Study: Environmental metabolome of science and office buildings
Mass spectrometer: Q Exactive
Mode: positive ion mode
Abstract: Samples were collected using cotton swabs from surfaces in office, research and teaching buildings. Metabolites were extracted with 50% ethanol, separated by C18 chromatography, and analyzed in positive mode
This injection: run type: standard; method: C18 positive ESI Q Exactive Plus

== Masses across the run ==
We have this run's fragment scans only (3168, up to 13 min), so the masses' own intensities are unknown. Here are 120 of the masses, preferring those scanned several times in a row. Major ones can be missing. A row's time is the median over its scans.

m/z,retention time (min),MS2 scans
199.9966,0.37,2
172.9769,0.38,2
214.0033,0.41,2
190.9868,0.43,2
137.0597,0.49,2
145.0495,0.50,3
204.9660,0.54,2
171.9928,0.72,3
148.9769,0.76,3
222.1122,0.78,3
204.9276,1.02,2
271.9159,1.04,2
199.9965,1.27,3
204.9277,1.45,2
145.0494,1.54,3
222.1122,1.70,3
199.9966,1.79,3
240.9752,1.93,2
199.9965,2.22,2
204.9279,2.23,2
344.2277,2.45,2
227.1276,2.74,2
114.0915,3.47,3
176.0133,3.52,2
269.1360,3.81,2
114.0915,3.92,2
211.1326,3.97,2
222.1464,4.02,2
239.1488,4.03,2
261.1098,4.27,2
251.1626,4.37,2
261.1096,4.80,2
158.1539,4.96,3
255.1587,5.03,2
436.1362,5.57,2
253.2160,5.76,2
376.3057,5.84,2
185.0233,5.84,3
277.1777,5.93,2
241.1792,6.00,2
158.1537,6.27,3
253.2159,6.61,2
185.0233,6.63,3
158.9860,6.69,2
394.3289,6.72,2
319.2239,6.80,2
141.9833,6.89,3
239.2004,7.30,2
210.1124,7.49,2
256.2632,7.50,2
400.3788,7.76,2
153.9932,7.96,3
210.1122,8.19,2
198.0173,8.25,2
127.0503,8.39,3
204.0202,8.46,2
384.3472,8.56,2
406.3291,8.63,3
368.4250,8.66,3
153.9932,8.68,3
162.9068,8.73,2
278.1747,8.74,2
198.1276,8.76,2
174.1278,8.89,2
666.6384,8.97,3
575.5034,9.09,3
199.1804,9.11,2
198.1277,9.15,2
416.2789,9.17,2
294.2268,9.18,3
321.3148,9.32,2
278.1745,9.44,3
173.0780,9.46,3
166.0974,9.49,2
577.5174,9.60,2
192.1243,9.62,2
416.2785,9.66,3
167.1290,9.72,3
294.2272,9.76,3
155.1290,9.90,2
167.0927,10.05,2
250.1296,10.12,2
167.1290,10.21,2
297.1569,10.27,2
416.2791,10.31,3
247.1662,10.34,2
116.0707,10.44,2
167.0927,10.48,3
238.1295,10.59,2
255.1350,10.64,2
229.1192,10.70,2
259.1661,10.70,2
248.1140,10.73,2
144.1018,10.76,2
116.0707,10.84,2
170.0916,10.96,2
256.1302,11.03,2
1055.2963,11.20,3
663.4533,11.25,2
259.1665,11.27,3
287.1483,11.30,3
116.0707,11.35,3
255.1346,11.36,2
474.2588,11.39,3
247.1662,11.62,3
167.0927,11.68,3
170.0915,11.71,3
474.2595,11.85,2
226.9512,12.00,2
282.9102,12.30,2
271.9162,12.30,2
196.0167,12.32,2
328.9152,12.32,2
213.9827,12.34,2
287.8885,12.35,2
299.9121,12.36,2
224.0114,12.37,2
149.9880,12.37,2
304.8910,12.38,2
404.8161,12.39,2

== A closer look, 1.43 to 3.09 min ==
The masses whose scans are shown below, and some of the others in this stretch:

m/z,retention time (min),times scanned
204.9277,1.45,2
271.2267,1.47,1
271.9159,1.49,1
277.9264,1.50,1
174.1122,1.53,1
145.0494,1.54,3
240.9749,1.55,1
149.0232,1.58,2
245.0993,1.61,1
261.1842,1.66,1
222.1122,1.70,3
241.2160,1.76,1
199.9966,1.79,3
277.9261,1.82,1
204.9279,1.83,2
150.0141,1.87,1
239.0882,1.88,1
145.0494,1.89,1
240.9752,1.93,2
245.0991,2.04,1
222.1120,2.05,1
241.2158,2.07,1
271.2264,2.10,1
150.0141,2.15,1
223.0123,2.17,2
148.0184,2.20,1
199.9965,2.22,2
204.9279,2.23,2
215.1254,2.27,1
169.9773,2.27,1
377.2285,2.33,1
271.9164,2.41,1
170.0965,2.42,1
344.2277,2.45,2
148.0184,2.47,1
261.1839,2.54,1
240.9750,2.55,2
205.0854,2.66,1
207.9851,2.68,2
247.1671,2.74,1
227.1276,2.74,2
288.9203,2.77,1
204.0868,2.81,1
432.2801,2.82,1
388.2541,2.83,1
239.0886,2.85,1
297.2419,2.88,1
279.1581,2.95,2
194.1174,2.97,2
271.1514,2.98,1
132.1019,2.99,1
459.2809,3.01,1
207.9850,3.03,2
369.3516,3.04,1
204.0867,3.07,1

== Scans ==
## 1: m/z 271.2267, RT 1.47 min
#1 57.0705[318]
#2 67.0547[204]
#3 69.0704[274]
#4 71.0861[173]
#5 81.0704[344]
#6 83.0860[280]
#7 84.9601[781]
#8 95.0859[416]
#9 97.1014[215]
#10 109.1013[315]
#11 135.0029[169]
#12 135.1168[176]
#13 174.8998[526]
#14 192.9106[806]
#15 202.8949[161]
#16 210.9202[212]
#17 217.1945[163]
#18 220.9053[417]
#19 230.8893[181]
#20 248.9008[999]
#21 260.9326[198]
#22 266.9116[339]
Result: Tentative composition C16H31O3+. Some main peaks are unassigned, so the spectrum may be mixed.

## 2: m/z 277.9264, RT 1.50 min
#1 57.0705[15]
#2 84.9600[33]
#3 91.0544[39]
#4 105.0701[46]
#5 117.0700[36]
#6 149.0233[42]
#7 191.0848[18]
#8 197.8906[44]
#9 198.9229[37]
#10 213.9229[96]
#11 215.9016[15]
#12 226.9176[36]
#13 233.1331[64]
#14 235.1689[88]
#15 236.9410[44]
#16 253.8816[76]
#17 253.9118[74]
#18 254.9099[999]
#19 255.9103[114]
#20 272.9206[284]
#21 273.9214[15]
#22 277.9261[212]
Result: Reads as inorganic or metal-containing ion.

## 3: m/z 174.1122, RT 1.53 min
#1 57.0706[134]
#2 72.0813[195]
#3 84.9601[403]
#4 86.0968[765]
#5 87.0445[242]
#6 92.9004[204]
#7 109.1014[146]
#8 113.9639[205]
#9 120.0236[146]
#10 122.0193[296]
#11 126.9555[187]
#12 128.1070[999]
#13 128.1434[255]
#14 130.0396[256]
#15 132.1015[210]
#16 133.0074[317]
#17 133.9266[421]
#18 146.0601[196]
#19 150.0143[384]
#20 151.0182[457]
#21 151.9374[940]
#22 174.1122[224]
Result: C8H16NO3+; most likely C8H15NO3 as [M+H]+. No structure assigned.

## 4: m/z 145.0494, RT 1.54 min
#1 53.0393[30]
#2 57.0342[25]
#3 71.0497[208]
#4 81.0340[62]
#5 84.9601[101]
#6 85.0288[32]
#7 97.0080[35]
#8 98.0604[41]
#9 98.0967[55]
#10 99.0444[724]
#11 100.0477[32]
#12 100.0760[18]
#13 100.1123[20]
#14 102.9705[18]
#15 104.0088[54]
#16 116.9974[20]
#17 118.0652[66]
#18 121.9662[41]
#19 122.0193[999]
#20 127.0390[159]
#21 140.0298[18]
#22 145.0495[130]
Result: Composition C6H9O4+; not identified further.

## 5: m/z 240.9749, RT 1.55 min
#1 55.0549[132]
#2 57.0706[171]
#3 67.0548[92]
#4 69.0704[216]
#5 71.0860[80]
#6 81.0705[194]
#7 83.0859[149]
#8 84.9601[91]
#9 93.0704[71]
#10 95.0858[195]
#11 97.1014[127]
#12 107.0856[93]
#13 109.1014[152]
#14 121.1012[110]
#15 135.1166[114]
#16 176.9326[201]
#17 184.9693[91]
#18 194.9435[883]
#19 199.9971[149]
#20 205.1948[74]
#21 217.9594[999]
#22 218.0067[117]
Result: Formula: undetermined. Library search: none.

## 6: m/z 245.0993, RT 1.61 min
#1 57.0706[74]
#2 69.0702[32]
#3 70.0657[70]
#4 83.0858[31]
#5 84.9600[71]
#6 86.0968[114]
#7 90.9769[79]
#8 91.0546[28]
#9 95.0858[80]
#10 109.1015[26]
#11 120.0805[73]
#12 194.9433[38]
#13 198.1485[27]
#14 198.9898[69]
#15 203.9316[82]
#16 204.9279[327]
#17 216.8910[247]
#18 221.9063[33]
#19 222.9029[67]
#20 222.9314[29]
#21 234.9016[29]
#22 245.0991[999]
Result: Low-mass fragments fit 120.0805 C8H10N+, 95.0858 C7H11+, 91.0546 C7H7+, 86.0968 C5H12N+, 83.0858 C6H11+, 69.0702 C5H9+, 57.0706 C4H9+. Formula: undetermined. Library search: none.

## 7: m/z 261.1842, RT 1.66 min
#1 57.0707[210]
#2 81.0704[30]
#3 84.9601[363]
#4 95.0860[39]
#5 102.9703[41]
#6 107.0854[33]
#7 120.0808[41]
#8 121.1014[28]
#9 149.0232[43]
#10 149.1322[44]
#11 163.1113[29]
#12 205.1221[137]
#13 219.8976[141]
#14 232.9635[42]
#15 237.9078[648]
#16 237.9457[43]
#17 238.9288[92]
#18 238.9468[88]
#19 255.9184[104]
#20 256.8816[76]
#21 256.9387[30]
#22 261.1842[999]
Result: Tentative composition C17H25O2+. This scan alone may not settle the call.

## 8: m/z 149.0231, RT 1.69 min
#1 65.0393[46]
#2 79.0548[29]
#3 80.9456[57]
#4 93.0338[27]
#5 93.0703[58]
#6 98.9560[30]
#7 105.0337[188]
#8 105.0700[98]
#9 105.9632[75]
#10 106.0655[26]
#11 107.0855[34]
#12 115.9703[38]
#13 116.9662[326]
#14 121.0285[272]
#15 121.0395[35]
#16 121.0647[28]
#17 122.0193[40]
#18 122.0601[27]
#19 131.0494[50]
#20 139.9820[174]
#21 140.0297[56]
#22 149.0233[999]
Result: Composition C8H5O3+; not identified further.

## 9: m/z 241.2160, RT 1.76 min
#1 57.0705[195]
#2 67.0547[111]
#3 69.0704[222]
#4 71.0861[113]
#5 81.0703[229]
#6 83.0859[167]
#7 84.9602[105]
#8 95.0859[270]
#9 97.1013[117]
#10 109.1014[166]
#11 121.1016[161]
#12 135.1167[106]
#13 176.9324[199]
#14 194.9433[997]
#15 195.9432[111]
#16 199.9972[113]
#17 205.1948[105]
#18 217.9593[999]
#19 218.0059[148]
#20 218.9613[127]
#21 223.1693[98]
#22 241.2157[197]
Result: Composition C15H29O2+; not identified further. Some main peaks are unassigned, so the spectrum may be mixed.

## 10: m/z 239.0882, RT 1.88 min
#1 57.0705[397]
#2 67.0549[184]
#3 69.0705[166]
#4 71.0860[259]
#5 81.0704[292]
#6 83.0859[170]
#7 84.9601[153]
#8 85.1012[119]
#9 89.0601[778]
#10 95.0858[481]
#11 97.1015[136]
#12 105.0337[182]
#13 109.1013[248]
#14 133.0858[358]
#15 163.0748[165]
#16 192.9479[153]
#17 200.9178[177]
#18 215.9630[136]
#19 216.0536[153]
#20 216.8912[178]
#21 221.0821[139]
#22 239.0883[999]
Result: C10H16NaO5+; most likely C10H16O5 as [M+Na]+. No structure assigned. This scan alone may not settle the call.
Peaks: 239.0883 C10H16NaO5+ precursor; 163.0748 C10H11O2+; 133.0858 C6H13O3+; 109.1013 C8H13+; 105.0337 C7H5O+; 97.1015 C7H13+; 95.0858 C7H11+; 89.0601 C4H9O2+; 85.1012 C6H13+; 83.0859 C6H11+; 81.0704 C6H9+; 71.0860 C5H11+; 69.0705 C5H9+; 67.0549 C5H7+; 57.0705 C4H9+

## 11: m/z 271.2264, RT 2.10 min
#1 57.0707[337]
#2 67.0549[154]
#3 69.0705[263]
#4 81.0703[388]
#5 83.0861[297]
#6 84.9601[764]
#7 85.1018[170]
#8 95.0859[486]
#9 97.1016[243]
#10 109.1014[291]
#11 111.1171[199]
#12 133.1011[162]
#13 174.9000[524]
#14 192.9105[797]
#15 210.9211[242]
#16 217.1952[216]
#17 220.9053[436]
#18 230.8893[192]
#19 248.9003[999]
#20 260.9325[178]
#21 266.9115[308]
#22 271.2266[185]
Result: Tentative composition C16H31O3+.

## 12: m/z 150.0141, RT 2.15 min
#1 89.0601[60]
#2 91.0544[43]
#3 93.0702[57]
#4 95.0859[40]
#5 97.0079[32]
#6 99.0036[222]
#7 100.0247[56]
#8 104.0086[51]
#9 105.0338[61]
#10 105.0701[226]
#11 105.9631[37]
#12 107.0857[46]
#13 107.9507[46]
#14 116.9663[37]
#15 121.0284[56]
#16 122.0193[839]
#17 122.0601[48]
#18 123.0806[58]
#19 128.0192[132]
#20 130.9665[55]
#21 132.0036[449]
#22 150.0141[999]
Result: Losses from the precursor: H2O to 132.0036, CO to 122.0193. Formula: undetermined. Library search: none.

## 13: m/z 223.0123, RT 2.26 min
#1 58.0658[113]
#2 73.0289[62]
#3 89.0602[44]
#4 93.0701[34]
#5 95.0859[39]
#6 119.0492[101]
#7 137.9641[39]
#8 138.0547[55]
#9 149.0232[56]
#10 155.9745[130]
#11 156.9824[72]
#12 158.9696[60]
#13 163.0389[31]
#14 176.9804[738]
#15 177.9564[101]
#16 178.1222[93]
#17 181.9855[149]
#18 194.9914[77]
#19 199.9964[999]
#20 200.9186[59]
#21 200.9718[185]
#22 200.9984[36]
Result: Low-mass fragments fit 73.0289 C3H5O2+, 58.0658 C3H8N+. Formula: undetermined. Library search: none.

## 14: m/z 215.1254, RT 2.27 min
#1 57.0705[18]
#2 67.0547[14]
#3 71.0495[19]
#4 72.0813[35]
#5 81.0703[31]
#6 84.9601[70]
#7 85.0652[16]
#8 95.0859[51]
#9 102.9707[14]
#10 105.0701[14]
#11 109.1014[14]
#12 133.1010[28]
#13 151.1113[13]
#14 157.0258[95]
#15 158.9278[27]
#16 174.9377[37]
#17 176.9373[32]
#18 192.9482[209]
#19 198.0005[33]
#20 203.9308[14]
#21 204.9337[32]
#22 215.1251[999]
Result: Composition C9H20NaO4+; not identified further. Another ion of the same compound would help confirm this.

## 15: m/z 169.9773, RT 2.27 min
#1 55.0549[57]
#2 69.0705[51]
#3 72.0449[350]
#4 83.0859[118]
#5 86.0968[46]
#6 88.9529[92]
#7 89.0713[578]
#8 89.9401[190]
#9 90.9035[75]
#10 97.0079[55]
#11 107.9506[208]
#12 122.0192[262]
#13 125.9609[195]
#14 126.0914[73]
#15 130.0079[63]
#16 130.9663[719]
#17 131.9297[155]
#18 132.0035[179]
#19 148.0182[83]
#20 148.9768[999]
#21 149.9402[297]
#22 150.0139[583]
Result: Reads as inorganic or metal-containing ion.

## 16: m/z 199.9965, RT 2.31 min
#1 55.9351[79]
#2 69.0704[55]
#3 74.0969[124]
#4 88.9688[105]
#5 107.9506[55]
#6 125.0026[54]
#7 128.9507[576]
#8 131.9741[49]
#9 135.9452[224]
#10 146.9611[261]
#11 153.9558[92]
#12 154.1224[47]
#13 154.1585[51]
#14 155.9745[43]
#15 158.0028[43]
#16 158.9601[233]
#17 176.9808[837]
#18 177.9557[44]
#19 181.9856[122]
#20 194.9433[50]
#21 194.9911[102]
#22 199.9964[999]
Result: Reads as inorganic or metal-containing ion.

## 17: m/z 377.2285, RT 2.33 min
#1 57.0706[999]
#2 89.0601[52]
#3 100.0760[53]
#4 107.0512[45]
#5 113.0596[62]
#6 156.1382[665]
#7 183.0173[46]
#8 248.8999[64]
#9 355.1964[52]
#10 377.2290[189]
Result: Ranked ion formulas (unconfirmed): C17H33N2O7+, score 0.51. If C17H33N2O7+: fragments: 156.1382 C9H18NO+, 113.0596 C6H9O2+, 100.0760 C5H10NO+, 89.0601 C4H9O2+, 57.0706 C4H9+. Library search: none.

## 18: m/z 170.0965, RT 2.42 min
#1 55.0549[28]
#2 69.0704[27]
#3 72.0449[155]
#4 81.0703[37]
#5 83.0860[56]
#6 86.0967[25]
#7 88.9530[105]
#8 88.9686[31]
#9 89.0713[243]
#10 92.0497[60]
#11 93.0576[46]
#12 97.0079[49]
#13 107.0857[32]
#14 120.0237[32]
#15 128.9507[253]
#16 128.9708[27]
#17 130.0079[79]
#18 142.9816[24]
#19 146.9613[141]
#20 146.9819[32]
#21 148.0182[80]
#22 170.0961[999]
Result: Tentative composition C12H12N+.

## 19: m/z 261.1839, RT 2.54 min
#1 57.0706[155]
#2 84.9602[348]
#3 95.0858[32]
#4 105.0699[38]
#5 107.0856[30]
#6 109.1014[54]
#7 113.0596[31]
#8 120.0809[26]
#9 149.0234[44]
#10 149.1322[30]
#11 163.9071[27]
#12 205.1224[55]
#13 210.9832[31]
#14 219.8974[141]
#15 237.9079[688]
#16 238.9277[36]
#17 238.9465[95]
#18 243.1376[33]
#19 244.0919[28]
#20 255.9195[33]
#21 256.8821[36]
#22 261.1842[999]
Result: Low-mass fragments fit 109.1014 C8H13+, 105.0699 C8H9+, 57.0706 C4H9+. Formula: undetermined. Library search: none.

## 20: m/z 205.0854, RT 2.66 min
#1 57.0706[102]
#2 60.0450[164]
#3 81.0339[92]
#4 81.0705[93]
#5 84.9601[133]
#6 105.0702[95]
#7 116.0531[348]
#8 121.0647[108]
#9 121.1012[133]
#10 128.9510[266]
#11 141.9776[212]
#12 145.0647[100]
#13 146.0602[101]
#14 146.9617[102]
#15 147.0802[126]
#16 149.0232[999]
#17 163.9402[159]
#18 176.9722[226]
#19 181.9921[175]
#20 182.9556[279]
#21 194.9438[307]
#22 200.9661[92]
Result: Tentative composition C12H13O3+. May be an in-source fragment.

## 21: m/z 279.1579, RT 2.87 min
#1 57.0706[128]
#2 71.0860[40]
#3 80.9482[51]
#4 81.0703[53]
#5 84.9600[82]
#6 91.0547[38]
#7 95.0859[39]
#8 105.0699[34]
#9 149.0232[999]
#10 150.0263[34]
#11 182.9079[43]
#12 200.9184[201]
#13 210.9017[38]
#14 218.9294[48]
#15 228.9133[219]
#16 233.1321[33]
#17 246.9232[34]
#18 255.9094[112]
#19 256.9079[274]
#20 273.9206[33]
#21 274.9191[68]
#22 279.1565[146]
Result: C16H23O4+; most likely C16H22O4 as [M+H]+. No structure assigned.
Chance of each structure for C16H22O4 [M+H]+: Dibutyl phthalate, CCCCOC(=O)c1ccccc1C(=O)OCCCC, p=0.08; MEHP, CCCCC(CC)COC(=O)c1ccccc1C(=O)O, p=0.08; Diisobutyl phthalate, CC(C)COC(=O)c1ccccc1C(=O)OCC(C)C, p=0.04; Octyl hydrogen phthalate, CCCCCCCCOC(=O)c1ccccc1C(=O)O, p=0.03; none of these, p=0.77
Peaks: 279.1565 C16H23O4+ precursor; 149.0232 C8H5O3+; 81.0703 C6H9+; 71.0860 C5H11+; 57.0706 C4H9+

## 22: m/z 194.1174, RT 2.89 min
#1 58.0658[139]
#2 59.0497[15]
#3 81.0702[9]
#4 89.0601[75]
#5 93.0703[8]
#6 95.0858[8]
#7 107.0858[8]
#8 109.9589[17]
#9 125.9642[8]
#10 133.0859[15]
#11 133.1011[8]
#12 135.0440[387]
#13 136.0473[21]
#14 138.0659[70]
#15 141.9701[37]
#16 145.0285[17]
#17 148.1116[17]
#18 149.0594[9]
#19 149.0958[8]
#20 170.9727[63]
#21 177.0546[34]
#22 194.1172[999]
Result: Composition C11H16NO2+; not identified further.
Chance of each structure for C11H16NO2 [M]+: (4-carboxyphenyl)methyl-trimethylazanium, C[N+](C)(C)Cc1ccc(C(=O)O)cc1, p=0.15; none of these, p=0.85
Peaks: 194.1172 C11H16NO2+ precursor; 148.1116 C10H14N+; 135.0440 C8H7O2+; 58.0658 C3H8N+

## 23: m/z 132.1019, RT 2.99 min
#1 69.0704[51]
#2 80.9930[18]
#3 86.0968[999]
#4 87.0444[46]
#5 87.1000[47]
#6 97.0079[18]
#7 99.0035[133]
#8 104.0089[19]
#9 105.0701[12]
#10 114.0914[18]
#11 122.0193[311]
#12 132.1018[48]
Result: C6H14NO2+; most likely C6H13NO2 as [M+H]+. No structure assigned.
Chance of each structure for C6H13NO2 [M+H]+: Leucine, CC(C)CC(N)C(=O)O, p=0.30; Isoleucine, CCC(C)C(N)C(=O)O, p=0.13; Norleucine, CCCCC(N)C(=O)O, p=0.03; none of these, p=0.54
Peaks: 132.1018 C6H14NO2+ precursor; 87.0444 C4H7O2+; 86.0968 C5H12N+; 69.0704 C5H9+

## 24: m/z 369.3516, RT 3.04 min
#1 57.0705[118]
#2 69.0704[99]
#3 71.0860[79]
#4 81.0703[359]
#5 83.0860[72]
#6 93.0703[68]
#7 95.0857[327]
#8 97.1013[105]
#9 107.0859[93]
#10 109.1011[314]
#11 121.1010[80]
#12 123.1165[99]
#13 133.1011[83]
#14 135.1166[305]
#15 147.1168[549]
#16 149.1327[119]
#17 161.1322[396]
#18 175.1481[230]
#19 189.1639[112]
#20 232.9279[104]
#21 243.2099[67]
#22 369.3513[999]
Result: Composition C27H45+; not identified further.
Peaks: 369.3513 C27H45+ precursor; 189.1639 C14H21+; 175.1481 C13H19+; 161.1322 C12H17+; 149.1327 C11H17+; 147.1168 C11H15+; 135.1166 C10H15+; 133.1011 C10H13+; 123.1165 C9H15+; 121.1010 C9H13+; 109.1011 C8H13+; 107.0859 C8H11+; 97.1013 C7H13+; 95.0857 C7H11+; 93.0703 C7H9+; 83.0860 C6H11+; 81.0703 C6H9+; 71.0860 C5H11+; 69.0704 C5H9+; 57.0705 C4H9+

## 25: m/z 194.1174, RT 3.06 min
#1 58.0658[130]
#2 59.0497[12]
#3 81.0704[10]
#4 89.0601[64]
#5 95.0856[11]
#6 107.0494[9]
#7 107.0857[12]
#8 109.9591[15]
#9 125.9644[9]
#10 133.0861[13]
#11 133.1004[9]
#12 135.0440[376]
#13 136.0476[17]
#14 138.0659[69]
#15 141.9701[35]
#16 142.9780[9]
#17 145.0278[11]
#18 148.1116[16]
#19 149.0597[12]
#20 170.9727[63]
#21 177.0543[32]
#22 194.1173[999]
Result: Composition C11H16NO2+; not identified further.
Peaks: 194.1173 C11H16NO2+ precursor; 148.1116 C10H14N+; 135.0440 C8H7O2+; 58.0658 C3H8N+

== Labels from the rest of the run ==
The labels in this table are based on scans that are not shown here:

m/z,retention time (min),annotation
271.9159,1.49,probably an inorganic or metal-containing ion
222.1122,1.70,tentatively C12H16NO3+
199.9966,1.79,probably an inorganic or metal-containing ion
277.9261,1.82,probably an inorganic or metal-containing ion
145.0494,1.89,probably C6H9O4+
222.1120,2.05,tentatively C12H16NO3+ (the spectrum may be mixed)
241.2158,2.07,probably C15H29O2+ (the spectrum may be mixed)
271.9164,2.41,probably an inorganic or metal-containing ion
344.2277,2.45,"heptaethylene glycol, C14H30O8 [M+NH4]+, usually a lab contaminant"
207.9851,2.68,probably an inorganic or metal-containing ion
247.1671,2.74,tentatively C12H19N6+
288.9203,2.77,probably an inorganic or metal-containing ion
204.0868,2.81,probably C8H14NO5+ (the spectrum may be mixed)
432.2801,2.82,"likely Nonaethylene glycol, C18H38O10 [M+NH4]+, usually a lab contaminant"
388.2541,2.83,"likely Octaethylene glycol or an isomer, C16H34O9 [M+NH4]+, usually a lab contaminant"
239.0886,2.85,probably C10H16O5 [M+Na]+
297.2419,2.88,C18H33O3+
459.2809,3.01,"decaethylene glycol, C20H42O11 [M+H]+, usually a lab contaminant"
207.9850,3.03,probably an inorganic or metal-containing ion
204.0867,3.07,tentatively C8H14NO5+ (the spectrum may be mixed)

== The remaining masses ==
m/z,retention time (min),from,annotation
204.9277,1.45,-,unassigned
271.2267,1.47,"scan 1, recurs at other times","tentatively C16H31O3+ (the spectrum may be mixed) (perhaps background, or a peak's tail)"
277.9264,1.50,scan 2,probably an inorganic or metal-containing ion
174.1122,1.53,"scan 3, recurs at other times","probably C8H15NO3 [M+H]+ (perhaps background, or a peak's tail)"
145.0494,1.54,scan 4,probably C6H9O4+
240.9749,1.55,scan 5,unassigned
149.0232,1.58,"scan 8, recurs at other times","probably C8H5O3+ (perhaps background, or a peak's tail)"
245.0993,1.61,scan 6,unassigned
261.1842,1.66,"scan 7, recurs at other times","tentatively C17H25O2+ (perhaps background, or a peak's tail)"
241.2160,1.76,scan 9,probably C15H29O2+ (the spectrum may be mixed)
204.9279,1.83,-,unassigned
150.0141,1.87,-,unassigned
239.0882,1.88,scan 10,probably C10H16O5 [M+Na]+
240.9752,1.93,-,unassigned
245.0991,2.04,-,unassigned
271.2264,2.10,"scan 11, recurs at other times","tentatively C16H31O3+ (perhaps background, or a peak's tail)"
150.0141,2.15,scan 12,unassigned
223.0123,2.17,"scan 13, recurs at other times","unassigned (perhaps background, or a peak's tail)"
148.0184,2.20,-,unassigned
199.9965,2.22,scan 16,probably an inorganic or metal-containing ion
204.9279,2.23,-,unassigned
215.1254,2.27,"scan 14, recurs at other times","probably C9H20NaO4+ (perhaps background, or a peak's tail)"
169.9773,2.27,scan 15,probably an inorganic or metal-containing ion
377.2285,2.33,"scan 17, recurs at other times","unassigned (perhaps background, or a peak's tail)"
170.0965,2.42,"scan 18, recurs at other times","tentatively C12H12N+ (perhaps background, or a peak's tail)"
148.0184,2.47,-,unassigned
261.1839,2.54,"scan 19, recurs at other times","unassigned (perhaps background, or a peak's tail)"
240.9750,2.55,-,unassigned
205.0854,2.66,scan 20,tentatively C12H13O3+
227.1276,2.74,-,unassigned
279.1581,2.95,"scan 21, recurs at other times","probably C16H22O4 [M+H]+ (perhaps background, or a peak's tail)"
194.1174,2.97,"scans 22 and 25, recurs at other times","C11H16NO2+ (perhaps background, or a peak's tail)"
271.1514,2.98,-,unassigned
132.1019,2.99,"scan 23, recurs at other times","probably C6H13NO2 [M+H]+ (perhaps background, or a peak's tail)"
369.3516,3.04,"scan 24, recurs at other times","C27H45+ (perhaps background, or a peak's tail)"